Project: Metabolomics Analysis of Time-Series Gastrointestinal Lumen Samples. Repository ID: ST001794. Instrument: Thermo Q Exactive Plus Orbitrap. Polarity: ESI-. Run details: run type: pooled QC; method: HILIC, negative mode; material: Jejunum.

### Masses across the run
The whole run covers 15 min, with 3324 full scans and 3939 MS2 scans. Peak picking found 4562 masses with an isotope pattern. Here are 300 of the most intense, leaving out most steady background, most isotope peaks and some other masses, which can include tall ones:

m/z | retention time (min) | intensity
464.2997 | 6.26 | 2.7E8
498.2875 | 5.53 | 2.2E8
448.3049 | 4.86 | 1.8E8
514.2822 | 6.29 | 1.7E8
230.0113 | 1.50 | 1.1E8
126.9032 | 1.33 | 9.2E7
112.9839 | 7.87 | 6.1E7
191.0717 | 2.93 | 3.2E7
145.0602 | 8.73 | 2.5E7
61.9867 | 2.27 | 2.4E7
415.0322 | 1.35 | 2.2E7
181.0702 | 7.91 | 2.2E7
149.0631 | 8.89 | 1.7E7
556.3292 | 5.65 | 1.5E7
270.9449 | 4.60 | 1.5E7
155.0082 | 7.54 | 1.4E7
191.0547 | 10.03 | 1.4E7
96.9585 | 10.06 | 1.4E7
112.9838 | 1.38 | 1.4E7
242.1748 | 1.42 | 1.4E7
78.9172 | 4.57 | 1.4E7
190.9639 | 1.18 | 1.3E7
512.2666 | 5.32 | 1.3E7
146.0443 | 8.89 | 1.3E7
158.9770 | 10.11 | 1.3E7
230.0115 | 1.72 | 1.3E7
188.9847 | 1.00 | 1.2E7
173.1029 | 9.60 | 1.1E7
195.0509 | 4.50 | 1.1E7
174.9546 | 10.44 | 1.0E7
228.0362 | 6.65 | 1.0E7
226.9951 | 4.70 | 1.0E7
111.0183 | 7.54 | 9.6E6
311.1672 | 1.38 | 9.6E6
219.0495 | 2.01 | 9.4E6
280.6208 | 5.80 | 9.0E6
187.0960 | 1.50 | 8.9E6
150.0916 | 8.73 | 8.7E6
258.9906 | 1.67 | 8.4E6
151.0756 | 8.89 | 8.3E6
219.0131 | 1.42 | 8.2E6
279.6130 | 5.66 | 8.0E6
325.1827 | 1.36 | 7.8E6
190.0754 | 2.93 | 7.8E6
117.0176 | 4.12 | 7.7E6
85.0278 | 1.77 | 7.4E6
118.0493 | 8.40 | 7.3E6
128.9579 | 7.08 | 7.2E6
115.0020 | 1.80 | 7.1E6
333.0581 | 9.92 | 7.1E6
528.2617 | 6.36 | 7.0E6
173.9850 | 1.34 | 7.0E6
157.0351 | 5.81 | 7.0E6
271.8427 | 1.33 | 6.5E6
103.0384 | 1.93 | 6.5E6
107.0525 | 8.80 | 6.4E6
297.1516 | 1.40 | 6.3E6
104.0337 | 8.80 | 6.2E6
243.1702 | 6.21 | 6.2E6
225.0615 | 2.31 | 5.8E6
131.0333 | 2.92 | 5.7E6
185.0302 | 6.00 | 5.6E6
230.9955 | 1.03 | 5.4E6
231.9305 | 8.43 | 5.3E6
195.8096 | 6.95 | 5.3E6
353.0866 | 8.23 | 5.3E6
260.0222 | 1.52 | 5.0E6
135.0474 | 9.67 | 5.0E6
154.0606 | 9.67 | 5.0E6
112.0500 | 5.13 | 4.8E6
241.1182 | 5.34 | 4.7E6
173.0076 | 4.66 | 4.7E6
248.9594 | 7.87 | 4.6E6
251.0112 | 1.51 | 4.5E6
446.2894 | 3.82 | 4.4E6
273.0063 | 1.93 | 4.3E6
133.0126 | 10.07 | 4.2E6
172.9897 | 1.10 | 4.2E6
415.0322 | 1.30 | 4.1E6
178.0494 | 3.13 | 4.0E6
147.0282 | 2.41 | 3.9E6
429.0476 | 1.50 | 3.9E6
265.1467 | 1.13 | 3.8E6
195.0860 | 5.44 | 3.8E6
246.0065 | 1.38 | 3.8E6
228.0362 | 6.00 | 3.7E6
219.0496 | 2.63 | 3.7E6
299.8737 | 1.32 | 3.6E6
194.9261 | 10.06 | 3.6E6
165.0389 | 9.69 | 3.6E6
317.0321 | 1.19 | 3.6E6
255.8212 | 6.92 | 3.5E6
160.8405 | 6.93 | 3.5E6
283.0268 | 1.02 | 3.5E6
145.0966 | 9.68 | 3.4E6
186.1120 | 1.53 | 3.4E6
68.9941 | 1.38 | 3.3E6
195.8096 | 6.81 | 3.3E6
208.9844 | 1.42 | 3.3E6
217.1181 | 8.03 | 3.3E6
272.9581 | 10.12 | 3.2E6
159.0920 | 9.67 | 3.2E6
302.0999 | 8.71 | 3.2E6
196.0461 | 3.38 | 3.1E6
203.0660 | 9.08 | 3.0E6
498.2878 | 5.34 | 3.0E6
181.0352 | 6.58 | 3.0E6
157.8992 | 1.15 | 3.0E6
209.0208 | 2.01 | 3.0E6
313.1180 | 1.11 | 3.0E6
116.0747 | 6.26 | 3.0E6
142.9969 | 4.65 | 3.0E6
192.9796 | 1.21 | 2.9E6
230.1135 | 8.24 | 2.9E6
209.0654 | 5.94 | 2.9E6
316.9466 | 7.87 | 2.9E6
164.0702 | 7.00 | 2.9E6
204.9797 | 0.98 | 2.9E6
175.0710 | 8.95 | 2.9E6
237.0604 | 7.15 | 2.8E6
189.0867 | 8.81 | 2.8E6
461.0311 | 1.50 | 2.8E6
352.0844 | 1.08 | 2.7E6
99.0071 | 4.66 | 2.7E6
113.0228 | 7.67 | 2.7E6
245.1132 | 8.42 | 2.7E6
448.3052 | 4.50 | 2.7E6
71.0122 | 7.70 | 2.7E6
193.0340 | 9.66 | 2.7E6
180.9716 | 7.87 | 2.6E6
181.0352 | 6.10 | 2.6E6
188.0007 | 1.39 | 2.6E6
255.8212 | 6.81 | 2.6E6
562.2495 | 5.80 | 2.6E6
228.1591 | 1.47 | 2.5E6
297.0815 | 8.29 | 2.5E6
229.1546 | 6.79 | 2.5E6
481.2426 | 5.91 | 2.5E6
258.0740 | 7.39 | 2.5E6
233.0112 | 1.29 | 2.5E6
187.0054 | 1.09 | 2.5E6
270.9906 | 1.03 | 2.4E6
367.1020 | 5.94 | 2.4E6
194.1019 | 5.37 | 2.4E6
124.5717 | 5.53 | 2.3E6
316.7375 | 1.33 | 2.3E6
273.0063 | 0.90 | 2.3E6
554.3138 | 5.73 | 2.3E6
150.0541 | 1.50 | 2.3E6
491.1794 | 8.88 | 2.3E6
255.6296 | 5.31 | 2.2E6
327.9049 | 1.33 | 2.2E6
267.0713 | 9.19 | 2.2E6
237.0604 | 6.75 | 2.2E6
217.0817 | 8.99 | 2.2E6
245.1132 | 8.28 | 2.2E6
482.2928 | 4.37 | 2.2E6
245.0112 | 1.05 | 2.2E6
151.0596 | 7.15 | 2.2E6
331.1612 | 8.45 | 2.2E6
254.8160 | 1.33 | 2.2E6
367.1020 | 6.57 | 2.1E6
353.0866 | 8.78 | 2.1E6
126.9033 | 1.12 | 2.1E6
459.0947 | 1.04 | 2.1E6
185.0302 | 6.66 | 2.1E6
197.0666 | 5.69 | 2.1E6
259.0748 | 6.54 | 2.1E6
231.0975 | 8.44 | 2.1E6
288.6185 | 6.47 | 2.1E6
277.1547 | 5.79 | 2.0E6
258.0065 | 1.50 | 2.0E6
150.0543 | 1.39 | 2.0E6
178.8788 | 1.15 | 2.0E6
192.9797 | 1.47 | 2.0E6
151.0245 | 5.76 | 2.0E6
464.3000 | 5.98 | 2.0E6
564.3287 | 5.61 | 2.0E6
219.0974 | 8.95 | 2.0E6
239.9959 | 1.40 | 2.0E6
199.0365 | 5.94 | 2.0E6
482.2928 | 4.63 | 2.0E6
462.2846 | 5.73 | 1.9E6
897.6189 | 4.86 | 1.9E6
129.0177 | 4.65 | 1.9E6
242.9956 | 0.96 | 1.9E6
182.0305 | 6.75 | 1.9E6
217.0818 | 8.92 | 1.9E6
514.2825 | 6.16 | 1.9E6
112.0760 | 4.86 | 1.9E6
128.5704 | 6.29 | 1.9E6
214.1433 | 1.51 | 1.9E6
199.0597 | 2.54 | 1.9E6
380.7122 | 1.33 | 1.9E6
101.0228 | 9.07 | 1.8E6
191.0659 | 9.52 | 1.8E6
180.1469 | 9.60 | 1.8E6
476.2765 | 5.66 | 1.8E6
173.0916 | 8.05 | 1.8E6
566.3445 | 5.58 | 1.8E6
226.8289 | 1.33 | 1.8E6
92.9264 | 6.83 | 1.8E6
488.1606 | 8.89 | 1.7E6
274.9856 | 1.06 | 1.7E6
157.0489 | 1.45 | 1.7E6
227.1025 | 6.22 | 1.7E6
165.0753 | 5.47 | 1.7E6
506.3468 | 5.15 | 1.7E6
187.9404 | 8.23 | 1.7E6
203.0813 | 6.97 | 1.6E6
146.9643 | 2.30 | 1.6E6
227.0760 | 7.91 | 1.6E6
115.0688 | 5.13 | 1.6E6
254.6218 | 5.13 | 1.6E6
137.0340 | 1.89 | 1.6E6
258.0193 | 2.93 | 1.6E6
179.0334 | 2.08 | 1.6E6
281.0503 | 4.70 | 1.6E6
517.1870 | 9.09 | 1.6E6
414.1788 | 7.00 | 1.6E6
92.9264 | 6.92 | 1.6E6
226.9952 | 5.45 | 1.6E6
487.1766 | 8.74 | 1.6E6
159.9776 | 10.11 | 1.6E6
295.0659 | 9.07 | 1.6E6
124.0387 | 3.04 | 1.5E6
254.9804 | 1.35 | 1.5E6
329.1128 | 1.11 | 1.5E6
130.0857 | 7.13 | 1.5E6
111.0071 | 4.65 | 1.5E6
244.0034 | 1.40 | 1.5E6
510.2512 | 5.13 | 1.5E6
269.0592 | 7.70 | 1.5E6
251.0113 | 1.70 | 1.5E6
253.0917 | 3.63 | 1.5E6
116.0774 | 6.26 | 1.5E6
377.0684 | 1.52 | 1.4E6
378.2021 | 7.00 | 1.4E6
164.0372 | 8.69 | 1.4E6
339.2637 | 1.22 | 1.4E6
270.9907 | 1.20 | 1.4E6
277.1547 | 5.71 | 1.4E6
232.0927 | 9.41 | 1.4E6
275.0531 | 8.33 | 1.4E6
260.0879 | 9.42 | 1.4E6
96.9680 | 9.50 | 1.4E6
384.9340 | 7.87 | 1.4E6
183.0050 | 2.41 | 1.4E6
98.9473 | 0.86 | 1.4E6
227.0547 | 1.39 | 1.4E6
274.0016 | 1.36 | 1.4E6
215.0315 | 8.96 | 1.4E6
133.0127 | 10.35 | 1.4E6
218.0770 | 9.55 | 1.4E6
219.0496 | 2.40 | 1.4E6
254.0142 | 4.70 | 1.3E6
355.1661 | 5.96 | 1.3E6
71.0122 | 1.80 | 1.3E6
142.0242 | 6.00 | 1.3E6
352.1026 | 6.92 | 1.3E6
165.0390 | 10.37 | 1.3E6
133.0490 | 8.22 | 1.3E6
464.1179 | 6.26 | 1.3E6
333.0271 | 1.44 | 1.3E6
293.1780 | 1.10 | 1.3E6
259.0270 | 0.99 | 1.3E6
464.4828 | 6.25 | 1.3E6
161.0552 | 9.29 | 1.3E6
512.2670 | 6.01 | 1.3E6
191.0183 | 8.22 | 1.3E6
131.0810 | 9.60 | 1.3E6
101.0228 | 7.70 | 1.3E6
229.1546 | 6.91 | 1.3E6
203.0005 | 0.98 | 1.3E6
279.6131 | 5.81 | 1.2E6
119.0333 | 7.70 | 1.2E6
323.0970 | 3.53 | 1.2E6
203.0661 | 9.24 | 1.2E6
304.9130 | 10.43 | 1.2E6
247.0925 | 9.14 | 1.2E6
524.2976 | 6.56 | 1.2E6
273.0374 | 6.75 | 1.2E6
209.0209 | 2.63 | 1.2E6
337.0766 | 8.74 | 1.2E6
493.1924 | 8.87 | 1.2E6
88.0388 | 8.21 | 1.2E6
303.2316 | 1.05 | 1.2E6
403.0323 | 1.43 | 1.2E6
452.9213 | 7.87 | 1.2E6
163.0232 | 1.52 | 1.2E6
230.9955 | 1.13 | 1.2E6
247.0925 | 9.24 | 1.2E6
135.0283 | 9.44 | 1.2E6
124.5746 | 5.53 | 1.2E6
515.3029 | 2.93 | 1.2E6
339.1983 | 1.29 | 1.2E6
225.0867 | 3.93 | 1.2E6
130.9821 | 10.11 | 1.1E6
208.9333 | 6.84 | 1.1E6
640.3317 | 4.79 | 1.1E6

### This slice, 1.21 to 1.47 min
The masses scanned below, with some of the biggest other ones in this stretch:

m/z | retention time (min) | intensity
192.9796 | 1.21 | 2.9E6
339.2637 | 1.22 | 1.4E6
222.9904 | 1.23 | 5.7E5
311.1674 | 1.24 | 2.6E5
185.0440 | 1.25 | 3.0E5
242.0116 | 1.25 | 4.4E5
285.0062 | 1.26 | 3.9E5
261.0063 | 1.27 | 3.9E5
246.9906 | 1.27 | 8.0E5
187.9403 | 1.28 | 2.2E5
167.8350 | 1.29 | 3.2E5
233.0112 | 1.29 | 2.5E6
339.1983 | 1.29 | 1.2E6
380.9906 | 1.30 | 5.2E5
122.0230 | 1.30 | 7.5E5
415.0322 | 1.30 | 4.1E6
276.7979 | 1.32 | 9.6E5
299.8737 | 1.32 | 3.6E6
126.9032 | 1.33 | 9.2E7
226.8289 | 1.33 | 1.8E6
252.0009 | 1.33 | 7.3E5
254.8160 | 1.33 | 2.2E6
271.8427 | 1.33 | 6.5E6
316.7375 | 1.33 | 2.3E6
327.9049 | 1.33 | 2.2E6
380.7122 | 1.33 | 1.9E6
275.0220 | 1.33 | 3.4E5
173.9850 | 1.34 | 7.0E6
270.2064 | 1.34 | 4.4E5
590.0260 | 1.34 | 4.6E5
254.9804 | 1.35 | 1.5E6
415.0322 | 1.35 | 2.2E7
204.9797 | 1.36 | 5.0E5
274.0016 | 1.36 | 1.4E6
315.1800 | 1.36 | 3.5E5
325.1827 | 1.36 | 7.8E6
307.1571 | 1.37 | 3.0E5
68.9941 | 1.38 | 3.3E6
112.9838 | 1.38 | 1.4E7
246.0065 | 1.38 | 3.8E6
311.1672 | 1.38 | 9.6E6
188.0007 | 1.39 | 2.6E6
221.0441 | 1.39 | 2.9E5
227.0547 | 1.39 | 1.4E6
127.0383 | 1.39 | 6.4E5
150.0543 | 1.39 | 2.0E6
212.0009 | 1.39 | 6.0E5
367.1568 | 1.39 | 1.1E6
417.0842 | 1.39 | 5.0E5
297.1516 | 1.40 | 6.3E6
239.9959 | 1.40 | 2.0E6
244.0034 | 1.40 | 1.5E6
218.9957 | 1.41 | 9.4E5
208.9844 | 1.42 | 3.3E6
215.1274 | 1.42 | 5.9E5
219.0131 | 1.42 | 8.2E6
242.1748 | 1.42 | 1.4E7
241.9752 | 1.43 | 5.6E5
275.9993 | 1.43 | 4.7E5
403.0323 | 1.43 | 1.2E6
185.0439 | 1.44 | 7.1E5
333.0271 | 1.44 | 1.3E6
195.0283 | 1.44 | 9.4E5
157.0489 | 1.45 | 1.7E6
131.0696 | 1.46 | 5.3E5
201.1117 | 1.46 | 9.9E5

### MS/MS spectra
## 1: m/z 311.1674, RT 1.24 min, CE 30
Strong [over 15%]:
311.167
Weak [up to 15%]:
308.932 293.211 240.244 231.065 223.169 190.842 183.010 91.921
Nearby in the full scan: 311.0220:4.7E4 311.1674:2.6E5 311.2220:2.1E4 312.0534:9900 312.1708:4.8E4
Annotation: Composition C17H27O3S-; not identified further. This scan alone may not settle the call.

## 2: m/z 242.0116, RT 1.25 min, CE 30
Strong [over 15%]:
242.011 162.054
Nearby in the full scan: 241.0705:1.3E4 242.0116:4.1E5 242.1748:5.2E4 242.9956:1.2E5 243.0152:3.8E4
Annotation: Likely formula C9H9NO5S ([M-H]-, ion C9H8NO5S-).
Peak formulas, by exact mass: m/z 242.011 precursor; m/z 162.054 C9H8NO2-

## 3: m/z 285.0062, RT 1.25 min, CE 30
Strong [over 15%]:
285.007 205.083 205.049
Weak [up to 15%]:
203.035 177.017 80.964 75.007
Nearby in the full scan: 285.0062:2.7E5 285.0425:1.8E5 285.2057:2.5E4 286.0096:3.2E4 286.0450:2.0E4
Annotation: Likely formula C11H10O7S ([M-H]-, ion C11H9O7S-).
Peak formulas, by exact mass: m/z 285.007 precursor; m/z 205.049 C11H9O4-; m/z 203.035 C11H7O4-; m/z 177.017 C9H5O4-; m/z 80.964 HO3S-

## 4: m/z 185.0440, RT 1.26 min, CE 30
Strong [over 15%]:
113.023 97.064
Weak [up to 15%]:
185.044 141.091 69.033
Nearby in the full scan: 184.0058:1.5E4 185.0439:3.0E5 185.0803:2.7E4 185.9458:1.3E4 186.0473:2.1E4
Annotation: Likely formula C8H10O5 ([M-H]-, ion C8H9O5-).
Peak formulas, by exact mass: m/z 185.044 precursor; m/z 113.023 C5H5O3-; m/z 97.064 C6H9O-; m/z 69.033 C4H5O-
Ranked candidates for C8H10O5 [M-H]-: 3-(2,6-dioxooxan-3-yl)propanoic acid, O=C(O)CCC1CCC(=O)OC1=O: 11%; something else: 89%

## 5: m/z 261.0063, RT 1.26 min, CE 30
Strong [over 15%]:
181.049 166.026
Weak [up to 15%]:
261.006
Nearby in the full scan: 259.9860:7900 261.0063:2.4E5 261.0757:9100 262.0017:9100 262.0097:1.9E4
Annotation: Likely formula C9H10O7S ([M-H]-, ion C9H9O7S-).
Peak formulas, by exact mass: m/z 261.006 precursor; m/z 181.049 C9H9O4-

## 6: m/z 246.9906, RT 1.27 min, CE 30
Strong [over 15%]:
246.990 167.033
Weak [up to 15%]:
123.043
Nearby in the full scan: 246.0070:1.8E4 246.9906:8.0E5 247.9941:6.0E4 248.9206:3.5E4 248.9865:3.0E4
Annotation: Likely formula C8H8O7S ([M-H]-, ion C8H7O7S-).
Peak formulas, by exact mass: m/z 246.990 precursor; m/z 167.033 C8H7O4-; m/z 123.043 C7H7O2-
Ranked candidates for C8H8O7S [M-H]-: 2-[4-hydroxy-3-(sulfooxy)phenyl]acetic acid, O=C(O)Cc1ccc(O)c(OS(=O)(=O)O)c1: 12%; vanillic acid sulfateacid lactone, COc1cc(C(=O)O)ccc1OS(=O)(=O)O: 7%; 4-methoxy-3-(sulfooxy)benzoic acid, COc1ccc(C(=O)O)cc1OS(=O)(=O)O: 5%; something else: 76%

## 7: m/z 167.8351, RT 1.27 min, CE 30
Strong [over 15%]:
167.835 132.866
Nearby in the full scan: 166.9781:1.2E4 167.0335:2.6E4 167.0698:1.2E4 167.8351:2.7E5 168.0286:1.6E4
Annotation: Reads as inorganic or metal-containing ion.

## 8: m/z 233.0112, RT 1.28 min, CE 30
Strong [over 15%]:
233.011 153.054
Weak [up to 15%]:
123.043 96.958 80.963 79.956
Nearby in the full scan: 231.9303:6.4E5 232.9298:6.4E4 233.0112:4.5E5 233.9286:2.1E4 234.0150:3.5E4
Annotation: Likely formula C8H10O6S ([M-H]-, ion C8H9O6S-).
Peak formulas, by exact mass: m/z 233.011 precursor; m/z 153.054 C8H9O3-; m/z 123.043 C7H7O2-; m/z 80.963 HO3S-
Ranked candidates for C8H10O6S [M-H]-: Hydroxy Tyrosol 4-Sulfate, O=S(=O)(O)Oc1ccc(CCO)cc1O: 9%; Hydroxytyrosol 3'-sulfate, O=S(=O)(O)Oc1cc(CCO)ccc1O: 6%; something else: 85%

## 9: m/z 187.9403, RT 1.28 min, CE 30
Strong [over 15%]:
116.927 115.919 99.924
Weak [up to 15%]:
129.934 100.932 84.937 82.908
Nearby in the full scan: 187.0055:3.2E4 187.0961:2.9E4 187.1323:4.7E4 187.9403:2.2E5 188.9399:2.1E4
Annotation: Reads as inorganic or metal-containing ion.

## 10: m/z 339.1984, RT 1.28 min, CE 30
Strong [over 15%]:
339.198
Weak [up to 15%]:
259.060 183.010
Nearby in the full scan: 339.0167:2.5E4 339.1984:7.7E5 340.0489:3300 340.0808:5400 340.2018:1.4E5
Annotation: Likely formula C19H32O3S ([M-H]-, ion C19H31O3S-). This scan alone may not settle the call.
Peak formulas, by exact mass: m/z 339.198 precursor; m/z 183.010 C8H7O3S-

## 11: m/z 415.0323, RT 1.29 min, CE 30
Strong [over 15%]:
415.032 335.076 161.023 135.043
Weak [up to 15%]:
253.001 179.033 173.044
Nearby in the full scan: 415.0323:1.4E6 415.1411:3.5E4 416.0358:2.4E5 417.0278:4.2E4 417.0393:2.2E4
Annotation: Tentative composition C16H15O11S-.
Peak formulas, by exact mass: m/z 415.032 precursor; m/z 335.076 C16H15O8-; m/z 253.001 C7H9O8S-; m/z 179.033 C9H7O4-; m/z 161.023 C9H5O3-; m/z 135.043 C8H7O2-
Ranked candidates for C16H16O11S [M-H]-: O=C(C=Cc1ccc(O)c(O)c1)OC1CC(C(=O)O)=CC(O)C1OS(=O)(=O)O: 27%; something else: 73%

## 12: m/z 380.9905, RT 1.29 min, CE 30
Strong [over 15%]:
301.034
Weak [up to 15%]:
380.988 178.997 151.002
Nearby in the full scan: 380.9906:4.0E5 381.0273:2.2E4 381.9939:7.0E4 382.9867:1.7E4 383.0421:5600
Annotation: [M-H]- of C15H10O10S; a weak lead is quercetin 3'-sulfate, O=c1c(O)c(-c2ccc(O)c(OS(=O)(=O)O)c2)oc2cc(O)cc(O)c12 or something close to it.
Peak formulas, by exact mass: m/z 380.988 precursor; m/z 301.034 C15H9O7-

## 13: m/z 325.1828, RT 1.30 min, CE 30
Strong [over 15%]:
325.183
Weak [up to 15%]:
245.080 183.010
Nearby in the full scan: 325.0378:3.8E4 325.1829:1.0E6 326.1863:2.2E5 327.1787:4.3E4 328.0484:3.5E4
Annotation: Likely formula C18H30O3S ([M-H]-, ion C18H29O3S-). This scan alone may not settle the call.
Peak formulas, by exact mass: m/z 325.183 precursor; m/z 183.010 C8H7O3S-

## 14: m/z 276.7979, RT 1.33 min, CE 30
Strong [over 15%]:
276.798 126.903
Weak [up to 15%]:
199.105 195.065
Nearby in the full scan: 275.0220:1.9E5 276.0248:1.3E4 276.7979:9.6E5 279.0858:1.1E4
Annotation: Reads as inorganic or metal-containing ion.

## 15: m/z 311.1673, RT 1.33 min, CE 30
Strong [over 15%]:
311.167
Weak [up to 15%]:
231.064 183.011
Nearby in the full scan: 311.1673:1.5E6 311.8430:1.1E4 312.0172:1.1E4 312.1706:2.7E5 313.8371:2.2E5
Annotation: Likely formula C17H28O3S ([M-H]-, ion C17H27O3S-). This scan alone may not settle the call.
Peak formulas, by exact mass: m/z 311.167 precursor; m/z 183.011 C8H7O3S-
Ranked candidates for C17H28O3S [M-H]-: 4-undecan-2-ylbenzenesulfonic acid, CCCCCCCCCC(C)c1ccc(S(=O)(=O)O)cc1: 17%; something else: 83%

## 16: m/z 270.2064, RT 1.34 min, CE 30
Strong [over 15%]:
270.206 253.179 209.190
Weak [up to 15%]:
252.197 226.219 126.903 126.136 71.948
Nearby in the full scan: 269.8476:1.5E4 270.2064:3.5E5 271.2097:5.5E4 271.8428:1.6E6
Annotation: Likely formula C15H29NO3 ([M-H]-, ion C15H28NO3-). Class: Fatty Acyls.
Peak formulas, by exact mass: m/z 270.206 precursor; m/z 253.179 C15H25O3-; m/z 252.197 C15H26NO2-; m/z 209.190 C14H25O-
Ranked candidates for C15H29NO3 [M-H]-: 15-amino-15-oxopentadecanoic acid, NC(=O)CCCCCCCCCCCCCC(=O)O (in silico): 20%; something else: 80%

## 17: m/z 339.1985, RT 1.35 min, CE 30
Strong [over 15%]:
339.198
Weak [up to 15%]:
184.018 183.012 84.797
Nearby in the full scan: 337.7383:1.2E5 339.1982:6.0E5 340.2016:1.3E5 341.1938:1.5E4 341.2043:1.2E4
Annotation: Likely formula C19H32O3S ([M-H]-, ion C19H31O3S-).

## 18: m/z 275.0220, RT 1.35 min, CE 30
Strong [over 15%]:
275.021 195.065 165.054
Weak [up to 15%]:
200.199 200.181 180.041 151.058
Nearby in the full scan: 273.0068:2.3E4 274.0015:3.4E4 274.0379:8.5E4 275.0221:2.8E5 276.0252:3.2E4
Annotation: Likely formula C10H12O7S ([M-H]-, ion C10H11O7S-).
Peak formulas, by exact mass: m/z 275.021 precursor; m/z 195.065 C10H11O4-; m/z 165.054 C9H9O3-

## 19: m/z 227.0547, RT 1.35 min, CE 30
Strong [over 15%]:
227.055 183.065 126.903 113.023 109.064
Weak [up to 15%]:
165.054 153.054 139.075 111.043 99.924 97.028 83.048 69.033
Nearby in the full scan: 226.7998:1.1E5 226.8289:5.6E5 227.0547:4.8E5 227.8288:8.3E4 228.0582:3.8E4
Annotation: Composition C10H11O6-; not identified further.
Peak formulas, by exact mass: m/z 227.055 precursor; m/z 183.065 C9H11O4-; m/z 165.054 C9H9O3-; m/z 153.054 C8H9O3-; m/z 139.075 C8H11O2-; m/z 113.023 C5H5O3-; m/z 111.043 C6H7O2-; m/z 109.064 C7H9O-; m/z 97.028 C5H5O2-; m/z 69.033 C4H5O-

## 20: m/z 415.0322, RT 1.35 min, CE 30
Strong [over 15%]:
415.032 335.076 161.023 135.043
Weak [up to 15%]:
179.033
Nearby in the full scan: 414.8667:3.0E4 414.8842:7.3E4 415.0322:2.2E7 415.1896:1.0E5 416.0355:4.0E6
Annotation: Tentative composition C16H15O11S-.
Peak formulas, by exact mass: m/z 415.032 precursor; m/z 335.076 C16H15O8-; m/z 179.033 C9H7O4-; m/z 161.023 C9H5O3-; m/z 135.043 C8H7O2-
Ranked candidates for C16H16O11S [M-H]-: O=C(C=Cc1ccc(O)c(O)c1)OC1CC(C(=O)O)=CC(O)C1OS(=O)(=O)O: 27%; something else: 73%

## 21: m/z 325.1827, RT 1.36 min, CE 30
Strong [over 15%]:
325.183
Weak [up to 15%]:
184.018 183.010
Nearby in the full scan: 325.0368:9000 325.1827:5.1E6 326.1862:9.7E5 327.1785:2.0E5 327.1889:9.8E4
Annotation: [M-H]- of C18H30O3S; a weak lead is 4-dodecan-2-ylbenzenesulfonic acid, CCCCCCCCCCC(C)c1ccc(S(=O)(=O)O)cc1 or something close to it.
Peak formulas, by exact mass: m/z 325.183 precursor; m/z 183.010 C8H7O3S-
Ranked candidates for C18H30O3S [M-H]-: 4-dodecan-2-ylbenzenesulfonic acid, CCCCCCCCCCC(C)c1ccc(S(=O)(=O)O)cc1: 38%; 4-dodecan-3-ylbenzenesulfonic acid, CCCCCCCCCC(CC)c1ccc(S(=O)(=O)O)cc1: 10%; something else: 52%

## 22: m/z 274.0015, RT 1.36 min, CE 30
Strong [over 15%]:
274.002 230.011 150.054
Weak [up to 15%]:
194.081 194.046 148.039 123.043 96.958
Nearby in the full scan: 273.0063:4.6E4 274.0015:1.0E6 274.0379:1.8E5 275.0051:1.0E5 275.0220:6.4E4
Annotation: Likely formula C9H9NO7S ([M-H]-, ion C9H8NO7S-).
Peak formulas, by exact mass: m/z 274.002 precursor; m/z 230.011 C8H8NO5S-; m/z 150.054 C8H8NO2-; m/z 148.039 C8H6NO2-; m/z 96.958 HO4S-

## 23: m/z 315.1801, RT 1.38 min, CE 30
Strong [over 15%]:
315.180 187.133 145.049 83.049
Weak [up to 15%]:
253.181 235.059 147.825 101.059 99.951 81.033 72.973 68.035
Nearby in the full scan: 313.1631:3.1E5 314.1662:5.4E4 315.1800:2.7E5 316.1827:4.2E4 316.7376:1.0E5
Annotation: Likely formula C16H28O6 ([M-H]-, ion C16H27O6-).
Peak formulas, by exact mass: m/z 315.180 precursor; m/z 187.133 C10H19O3-; m/z 145.049 C6H9O4-; m/z 101.059 C5H9O2-; m/z 83.049 C5H7O-; m/z 81.033 C5H5O-
Ranked candidates for C16H28O6 [M-H]-: O=C(O)CCCCCCCCCOC(=O)CCCCC(=O)O (in silico): 16%; something else: 84%

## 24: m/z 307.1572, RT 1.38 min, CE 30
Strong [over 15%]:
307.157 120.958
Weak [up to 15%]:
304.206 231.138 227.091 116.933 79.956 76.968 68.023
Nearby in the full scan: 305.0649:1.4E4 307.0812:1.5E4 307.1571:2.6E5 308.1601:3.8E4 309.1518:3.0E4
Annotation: [M-H]- of C14H28O5S; a weak lead is Acetic acid, sulfo-, 1-dodecyl ester, CCCCCCCCCCCCOC(=O)CS(=O)(=O)O or something close to it.
Peak formulas, by exact mass: m/z 307.157 precursor; m/z 231.138 C12H23O2S-; m/z 227.091 C8H19O5S-; m/z 120.958 C2HO4S-; m/z 76.968 CHO2S-

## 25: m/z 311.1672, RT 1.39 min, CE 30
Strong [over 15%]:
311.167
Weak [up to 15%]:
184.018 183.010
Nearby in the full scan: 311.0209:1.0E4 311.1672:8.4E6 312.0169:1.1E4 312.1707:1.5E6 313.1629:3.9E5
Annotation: Likely formula C17H28O3S ([M-H]-, ion C17H27O3S-).
Peak formulas, by exact mass: m/z 311.167 precursor; m/z 183.010 C8H7O3S-
Ranked candidates for C17H28O3S [M-H]-: 4-undecan-2-ylbenzenesulfonic acid, CCCCCCCCCC(C)c1ccc(S(=O)(=O)O)cc1: 19%; something else: 81%

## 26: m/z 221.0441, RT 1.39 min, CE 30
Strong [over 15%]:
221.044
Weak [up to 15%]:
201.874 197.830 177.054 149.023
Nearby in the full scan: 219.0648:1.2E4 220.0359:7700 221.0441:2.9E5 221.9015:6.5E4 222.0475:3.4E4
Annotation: Likely formula C11H10O5 ([M-H]-, ion C11H9O5-).
Peak formulas, by exact mass: m/z 221.044 precursor; m/z 177.054 C10H9O3-; m/z 149.023 C8H5O3-
Ranked candidates for C11H10O5 [M-H]-: 2-(8-hydroxy-4-oxo-2,3-dihydrochromen-6-yl)acetic acid, O=C(O)Cc1cc(O)c2c(c1)C(=O)CCO2: 7%; Ochratoxin beta, CC1Cc2ccc(C(=O)O)c(O)c2C(=O)O1: 4%; CC1CC(=O)c2cc(C(=O)O)cc(O)c2O1: 3%; something else: 86%

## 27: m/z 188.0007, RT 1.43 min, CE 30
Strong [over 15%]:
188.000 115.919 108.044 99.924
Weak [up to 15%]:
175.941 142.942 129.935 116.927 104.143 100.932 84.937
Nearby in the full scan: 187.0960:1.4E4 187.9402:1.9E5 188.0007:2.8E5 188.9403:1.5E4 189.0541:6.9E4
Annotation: Likely formula C6H7NO4S ([M-H]-, ion C6H6NO4S-). This scan alone may not settle the call.
Peak formulas, by exact mass: m/z 188.000 precursor; m/z 108.044 C6H6NO-

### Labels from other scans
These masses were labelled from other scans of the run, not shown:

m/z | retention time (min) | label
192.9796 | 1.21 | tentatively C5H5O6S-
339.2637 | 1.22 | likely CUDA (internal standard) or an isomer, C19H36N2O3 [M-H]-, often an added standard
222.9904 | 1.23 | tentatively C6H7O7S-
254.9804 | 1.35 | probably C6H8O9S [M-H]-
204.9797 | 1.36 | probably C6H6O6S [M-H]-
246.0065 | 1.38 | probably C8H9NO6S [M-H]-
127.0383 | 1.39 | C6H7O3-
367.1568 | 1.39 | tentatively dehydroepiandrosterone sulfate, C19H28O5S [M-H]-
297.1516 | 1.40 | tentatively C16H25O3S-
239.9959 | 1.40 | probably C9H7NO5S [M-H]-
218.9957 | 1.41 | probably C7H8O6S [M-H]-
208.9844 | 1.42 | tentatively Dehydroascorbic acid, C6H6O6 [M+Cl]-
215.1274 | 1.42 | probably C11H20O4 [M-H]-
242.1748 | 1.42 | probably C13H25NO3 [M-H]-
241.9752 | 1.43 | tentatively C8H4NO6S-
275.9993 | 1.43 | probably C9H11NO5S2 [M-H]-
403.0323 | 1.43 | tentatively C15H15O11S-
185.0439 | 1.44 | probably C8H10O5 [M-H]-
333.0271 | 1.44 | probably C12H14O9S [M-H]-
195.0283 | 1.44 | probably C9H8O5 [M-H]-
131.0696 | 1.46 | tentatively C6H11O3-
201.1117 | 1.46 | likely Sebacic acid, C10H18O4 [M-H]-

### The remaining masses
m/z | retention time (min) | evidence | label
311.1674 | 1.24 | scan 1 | probably C17H27O3S-
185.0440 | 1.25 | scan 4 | probably C8H10O5 [M-H]-
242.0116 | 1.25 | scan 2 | probably C9H9NO5S [M-H]-
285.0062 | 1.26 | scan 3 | probably C11H10O7S [M-H]-
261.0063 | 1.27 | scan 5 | probably C9H10O7S [M-H]-
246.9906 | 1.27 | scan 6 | probably C8H8O7S [M-H]-
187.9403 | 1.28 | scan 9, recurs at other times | probably an inorganic or metal-containing ion (perhaps background, or a peak's tail)
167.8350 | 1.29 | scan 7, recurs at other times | probably an inorganic or metal-containing ion (perhaps background, or a peak's tail)
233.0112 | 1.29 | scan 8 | probably C8H10O6S [M-H]-
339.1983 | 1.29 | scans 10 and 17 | probably C19H32O3S [M-H]-
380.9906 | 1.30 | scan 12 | tentatively quercetin 3'-sulfate or an isomer, C15H10O10S [M-H]-
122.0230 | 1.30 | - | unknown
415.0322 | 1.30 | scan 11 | tentatively C16H15O11S-
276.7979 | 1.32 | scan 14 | probably an inorganic or metal-containing ion
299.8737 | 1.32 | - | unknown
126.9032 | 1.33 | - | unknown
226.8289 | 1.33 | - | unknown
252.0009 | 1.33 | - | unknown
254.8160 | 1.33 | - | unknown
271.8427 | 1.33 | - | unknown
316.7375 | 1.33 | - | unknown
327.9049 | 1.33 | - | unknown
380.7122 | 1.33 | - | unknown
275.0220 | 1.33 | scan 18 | probably C10H12O7S [M-H]-
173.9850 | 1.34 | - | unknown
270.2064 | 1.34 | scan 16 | probably C15H29NO3 [M-H]-
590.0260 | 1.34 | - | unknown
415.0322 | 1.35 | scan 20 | tentatively C16H15O11S-
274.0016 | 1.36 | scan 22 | probably C9H9NO7S [M-H]-
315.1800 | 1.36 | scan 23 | probably C16H28O6 [M-H]-
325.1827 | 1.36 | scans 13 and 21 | tentatively 4-dodecan-2-ylbenzenesulfonic acid or an isomer, C18H30O3S [M-H]-, usually a lab contaminant
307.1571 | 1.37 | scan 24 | tentatively Acetic acid, sulfo-, 1-dodecyl ester or an isomer, C14H28O5S [M-H]-
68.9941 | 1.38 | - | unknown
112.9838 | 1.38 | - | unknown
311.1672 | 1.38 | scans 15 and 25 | probably C17H28O3S [M-H]-
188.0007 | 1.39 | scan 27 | probably C6H7NO4S [M-H]-
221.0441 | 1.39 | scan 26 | probably C11H10O5 [M-H]-
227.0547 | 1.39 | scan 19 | C10H11O6-
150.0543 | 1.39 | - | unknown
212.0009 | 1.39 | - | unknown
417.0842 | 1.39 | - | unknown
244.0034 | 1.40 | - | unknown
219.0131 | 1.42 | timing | probably [M+HCOO]- of the molecule that gives 208.9844 (tentatively Dehydroascorbic acid)
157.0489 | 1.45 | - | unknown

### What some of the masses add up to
- At 1.42 min, 2 masses probably come from one molecule, tentatively Dehydroascorbic acid (C6H6O6): 208.9844 [M+Cl]- and 219.0131 [M+HCOO]-.